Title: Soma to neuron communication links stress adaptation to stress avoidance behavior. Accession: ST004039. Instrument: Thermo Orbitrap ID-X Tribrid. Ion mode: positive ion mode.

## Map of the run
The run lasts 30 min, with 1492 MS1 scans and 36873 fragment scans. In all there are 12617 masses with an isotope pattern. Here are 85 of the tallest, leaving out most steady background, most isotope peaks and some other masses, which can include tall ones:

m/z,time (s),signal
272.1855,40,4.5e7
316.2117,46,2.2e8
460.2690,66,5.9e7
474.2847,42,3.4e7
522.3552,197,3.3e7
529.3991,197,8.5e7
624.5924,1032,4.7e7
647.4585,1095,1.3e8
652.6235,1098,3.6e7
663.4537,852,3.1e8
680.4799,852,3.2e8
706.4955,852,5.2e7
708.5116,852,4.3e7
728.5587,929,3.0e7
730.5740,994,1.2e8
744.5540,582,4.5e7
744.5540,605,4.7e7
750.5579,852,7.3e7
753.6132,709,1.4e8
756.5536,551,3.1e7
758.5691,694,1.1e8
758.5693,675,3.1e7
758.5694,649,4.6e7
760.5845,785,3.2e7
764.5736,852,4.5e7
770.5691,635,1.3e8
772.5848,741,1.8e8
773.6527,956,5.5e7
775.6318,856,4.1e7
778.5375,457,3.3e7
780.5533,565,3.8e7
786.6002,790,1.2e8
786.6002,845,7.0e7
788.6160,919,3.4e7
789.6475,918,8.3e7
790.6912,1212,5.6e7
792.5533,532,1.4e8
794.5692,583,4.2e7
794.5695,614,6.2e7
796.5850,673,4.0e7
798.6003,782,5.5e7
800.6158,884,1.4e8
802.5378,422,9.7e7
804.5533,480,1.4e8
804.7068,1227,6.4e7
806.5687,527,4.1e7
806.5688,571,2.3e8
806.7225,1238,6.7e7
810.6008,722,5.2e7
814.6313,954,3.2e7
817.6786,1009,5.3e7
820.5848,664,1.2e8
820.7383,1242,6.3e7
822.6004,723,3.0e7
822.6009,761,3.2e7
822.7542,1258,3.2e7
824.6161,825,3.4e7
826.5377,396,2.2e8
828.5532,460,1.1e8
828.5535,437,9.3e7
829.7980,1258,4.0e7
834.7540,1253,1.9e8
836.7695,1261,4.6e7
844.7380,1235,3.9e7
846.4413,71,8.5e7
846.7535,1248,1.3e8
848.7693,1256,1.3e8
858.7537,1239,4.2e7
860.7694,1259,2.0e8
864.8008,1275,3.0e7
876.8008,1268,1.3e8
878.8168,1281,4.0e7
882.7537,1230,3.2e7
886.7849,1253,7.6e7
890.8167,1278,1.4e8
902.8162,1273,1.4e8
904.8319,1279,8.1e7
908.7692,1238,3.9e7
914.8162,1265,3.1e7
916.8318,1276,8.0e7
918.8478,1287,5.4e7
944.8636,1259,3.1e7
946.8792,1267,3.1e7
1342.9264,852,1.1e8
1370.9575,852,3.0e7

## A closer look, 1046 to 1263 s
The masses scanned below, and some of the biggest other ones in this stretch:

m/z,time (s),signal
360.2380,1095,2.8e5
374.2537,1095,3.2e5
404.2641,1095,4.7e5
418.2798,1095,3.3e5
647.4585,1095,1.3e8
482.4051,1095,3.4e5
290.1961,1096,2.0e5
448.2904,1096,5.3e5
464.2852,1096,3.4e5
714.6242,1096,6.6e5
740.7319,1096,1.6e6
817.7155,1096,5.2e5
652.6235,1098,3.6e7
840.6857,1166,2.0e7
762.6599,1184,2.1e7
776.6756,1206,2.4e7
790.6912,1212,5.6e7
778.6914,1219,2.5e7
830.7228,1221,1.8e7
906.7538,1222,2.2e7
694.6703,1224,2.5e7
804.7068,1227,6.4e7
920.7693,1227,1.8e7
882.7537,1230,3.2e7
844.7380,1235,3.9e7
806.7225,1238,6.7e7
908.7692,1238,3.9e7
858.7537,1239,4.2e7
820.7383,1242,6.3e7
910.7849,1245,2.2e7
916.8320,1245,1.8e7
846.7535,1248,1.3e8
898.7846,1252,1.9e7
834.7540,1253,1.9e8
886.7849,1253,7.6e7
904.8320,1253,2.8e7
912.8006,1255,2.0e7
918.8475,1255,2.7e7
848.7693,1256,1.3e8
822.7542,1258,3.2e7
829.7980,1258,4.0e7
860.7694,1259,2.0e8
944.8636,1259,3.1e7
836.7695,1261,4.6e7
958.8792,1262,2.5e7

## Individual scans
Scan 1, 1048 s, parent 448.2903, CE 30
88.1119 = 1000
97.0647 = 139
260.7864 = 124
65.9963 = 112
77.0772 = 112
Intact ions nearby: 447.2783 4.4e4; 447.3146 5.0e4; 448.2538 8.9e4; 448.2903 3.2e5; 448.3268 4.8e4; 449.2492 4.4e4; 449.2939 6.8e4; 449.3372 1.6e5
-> Candidate ion formulas, none certain: C22H42NO8+ 0.55. Low-mass fragments fit 97.0647 C6H9O+, 88.1119 C5H14N+.

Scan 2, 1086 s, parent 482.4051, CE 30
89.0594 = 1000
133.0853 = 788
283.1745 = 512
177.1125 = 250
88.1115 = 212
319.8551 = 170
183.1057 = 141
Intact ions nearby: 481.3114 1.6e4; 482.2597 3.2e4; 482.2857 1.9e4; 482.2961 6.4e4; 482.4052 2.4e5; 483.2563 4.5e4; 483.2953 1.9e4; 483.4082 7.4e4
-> Composition C25H56NO7+; not identified further.
Annotated peaks:
  283.1745 C12H27O7+ (loss of C13H29N)

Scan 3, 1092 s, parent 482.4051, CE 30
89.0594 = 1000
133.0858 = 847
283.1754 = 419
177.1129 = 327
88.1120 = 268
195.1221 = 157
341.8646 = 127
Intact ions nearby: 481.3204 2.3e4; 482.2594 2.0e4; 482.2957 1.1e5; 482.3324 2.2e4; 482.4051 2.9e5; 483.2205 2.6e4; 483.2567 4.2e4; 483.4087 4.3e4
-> Composition C25H56NO7+; not identified further.
Annotated peaks:
  195.1221 C8H19O5+
  283.1754 C12H27O7+ (loss of C13H29N)

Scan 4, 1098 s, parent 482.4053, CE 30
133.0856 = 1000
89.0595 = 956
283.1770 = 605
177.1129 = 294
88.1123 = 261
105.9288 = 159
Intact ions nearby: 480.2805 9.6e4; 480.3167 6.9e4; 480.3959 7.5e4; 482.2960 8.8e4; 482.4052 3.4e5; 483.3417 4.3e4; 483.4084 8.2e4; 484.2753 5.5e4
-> Composition C25H56NO7+; not identified further.

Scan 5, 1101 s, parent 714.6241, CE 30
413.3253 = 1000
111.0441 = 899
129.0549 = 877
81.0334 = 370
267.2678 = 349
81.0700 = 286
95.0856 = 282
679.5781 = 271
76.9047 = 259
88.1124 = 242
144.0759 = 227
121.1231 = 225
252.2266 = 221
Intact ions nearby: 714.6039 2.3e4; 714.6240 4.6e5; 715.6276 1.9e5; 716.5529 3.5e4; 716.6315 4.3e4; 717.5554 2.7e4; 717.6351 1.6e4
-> Composition C42H84NO7+; not identified further.
Annotated peaks:
  81.0334 C5H5O+
  81.0700 C6H9+
  95.0856 C7H11+
  111.0441 C6H7O2+
  129.0549 C6H9O3+
  267.2678 C18H35O+
  413.3253 C24H45O5+

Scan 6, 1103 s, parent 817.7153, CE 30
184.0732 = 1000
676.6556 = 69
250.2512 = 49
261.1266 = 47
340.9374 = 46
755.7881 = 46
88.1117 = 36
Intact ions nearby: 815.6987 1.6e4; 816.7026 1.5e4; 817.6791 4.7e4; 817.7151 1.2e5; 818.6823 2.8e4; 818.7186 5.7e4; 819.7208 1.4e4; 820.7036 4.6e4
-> sphingomyelin; SM 42:0;O2; C47H97N2O6P; [M+H]+.
Annotated peaks:
  184.0732 C5H15NO4P+

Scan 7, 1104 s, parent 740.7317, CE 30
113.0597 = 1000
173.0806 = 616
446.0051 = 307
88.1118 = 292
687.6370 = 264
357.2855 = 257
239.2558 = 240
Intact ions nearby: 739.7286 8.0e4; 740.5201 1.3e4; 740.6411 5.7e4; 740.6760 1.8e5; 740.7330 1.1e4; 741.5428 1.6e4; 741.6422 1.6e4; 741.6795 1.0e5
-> Low-mass fragments fit 173.0806 C8H13O4+, 113.0597 C6H9O2+, 88.1118 C5H14N+. The spectrum may be mixed.

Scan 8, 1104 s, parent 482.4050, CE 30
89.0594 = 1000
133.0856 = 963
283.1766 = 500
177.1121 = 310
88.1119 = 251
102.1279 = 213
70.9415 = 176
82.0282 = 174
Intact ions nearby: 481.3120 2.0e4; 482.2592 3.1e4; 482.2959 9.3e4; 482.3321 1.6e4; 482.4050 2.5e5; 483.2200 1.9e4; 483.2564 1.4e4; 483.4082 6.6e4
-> Composition C25H56NO7+; not identified further.

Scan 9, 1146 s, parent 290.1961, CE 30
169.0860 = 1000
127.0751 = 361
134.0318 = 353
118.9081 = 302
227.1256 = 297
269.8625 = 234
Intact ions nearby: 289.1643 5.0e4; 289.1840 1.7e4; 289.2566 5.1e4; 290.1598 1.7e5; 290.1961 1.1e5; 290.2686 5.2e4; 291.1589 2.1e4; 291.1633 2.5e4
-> Tentative composition C14H28NO5+. A better scan would help confirm this. Some main peaks are unassigned, so the spectrum may be mixed. The spectrum may be mixed.

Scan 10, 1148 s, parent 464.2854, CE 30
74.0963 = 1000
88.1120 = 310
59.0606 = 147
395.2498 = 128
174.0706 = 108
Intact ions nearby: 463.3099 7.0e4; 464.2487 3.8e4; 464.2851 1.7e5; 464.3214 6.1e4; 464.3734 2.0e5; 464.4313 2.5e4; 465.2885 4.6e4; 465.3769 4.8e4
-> Tentative composition C22H42NO9+. Another ion of the same compound would help confirm this. The spectrum may be mixed.
Annotated peaks:
  74.0963 C4H12N+
  88.1120 C5H14N+

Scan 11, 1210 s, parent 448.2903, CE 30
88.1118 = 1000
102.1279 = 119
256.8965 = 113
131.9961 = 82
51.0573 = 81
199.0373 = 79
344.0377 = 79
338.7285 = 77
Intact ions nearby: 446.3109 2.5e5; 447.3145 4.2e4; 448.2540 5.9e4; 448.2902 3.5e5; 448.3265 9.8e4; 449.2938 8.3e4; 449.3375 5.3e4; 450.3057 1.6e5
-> Low-mass fragments fit 102.1279 C6H16N+, 88.1118 C5H14N+.

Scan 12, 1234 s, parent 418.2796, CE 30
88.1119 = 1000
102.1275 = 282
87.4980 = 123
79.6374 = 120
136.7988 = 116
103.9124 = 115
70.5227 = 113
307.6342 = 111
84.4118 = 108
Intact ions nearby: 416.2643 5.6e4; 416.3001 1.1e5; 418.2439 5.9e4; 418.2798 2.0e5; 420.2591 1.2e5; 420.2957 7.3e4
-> Tentative composition C21H40NO7+. Another ion of the same compound would help confirm this.
Annotated peaks:
  88.1119 C5H14N+
  102.1275 C6H16N+

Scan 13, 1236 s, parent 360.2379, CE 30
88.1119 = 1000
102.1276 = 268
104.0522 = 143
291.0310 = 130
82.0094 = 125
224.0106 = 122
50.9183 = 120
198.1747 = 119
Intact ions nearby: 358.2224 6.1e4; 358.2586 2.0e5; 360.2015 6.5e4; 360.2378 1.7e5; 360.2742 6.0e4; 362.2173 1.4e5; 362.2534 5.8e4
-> Tentative composition C18H34NO6+. A better scan would help confirm this.
Annotated peaks:
  88.1119 C5H14N+
  102.1276 C6H16N+

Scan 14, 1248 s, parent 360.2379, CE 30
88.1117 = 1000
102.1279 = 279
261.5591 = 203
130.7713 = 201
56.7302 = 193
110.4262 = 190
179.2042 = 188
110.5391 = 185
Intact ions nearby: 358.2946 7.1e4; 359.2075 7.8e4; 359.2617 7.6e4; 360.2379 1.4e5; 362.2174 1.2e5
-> Tentative composition C18H34NO6+.
Annotated peaks:
  88.1117 C5H14N+
  102.1279 C6H16N+

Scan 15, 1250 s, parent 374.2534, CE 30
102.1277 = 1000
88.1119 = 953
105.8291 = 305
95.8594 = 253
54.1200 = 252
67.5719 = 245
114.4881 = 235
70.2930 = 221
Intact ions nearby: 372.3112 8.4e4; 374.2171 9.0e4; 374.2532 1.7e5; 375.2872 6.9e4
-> Tentative composition C19H36NO6+. A better scan would help confirm this.
Annotated peaks:
  88.1119 C5H14N+
  102.1277 C6H16N+

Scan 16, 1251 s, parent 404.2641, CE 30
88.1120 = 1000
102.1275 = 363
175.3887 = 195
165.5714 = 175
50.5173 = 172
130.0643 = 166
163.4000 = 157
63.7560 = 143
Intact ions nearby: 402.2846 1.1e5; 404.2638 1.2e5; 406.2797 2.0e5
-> Tentative composition C20H38NO7+.
Annotated peaks:
  88.1120 C5H14N+
  102.1275 C6H16N+
  130.0643 C9H8N+

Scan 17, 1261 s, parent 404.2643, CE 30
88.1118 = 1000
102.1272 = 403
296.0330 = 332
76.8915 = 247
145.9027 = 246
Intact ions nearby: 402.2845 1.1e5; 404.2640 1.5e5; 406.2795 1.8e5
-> Tentative composition C20H38NO7+.
Annotated peaks:
  88.1118 C5H14N+
  102.1272 C6H16N+

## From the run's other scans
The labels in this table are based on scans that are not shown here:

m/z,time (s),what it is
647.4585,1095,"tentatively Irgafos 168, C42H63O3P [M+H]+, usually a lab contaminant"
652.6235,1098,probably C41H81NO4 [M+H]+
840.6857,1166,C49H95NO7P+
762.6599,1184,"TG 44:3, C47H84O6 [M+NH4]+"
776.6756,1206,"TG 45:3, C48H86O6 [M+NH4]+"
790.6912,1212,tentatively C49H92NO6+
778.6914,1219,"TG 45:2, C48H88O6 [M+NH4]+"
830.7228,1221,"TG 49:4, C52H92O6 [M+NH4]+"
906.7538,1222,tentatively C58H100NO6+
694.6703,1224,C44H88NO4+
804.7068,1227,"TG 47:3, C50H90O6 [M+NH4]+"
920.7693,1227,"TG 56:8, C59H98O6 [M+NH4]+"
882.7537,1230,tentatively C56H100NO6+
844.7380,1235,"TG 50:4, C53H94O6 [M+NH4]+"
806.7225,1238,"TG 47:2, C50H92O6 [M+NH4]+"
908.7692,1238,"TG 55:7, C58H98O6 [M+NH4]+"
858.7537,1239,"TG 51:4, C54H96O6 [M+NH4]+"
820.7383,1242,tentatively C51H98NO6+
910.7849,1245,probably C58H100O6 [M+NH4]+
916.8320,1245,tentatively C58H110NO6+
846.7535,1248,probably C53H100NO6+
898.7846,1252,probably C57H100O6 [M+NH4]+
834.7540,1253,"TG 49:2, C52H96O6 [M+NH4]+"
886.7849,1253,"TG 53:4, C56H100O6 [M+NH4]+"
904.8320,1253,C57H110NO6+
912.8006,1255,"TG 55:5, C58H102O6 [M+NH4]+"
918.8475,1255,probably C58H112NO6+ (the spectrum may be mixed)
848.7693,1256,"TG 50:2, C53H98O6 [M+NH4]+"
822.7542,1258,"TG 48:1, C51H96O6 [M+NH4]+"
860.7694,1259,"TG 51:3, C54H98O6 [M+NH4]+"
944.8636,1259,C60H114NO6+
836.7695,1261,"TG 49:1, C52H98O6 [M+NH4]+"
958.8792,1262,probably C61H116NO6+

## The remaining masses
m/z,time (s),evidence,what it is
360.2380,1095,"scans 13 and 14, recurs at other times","tentatively C18H34NO6+ (perhaps background, or a peak's tail)"
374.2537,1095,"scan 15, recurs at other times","tentatively C19H36NO6+ (perhaps background, or a peak's tail)"
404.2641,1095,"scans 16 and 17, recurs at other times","tentatively C20H38NO7+ (perhaps background, or a peak's tail)"
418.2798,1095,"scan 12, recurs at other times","tentatively C21H40NO7+ (perhaps background, or a peak's tail)"
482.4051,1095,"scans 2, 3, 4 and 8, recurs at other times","C25H56NO7+ (perhaps background, or a peak's tail)"
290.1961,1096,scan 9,tentatively C14H28NO5+ (the spectrum may be mixed)
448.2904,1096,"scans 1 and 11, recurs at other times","unassigned (perhaps background, or a peak's tail)"
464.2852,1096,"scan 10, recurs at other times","tentatively C22H42NO9+ (the spectrum may be mixed) (perhaps background, or a peak's tail)"
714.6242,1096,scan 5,C42H84NO7+
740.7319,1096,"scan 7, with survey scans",probably an isotope peak of 739.7285
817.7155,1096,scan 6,"SM 42:0;O2, C47H97N2O6P [M+H]+"
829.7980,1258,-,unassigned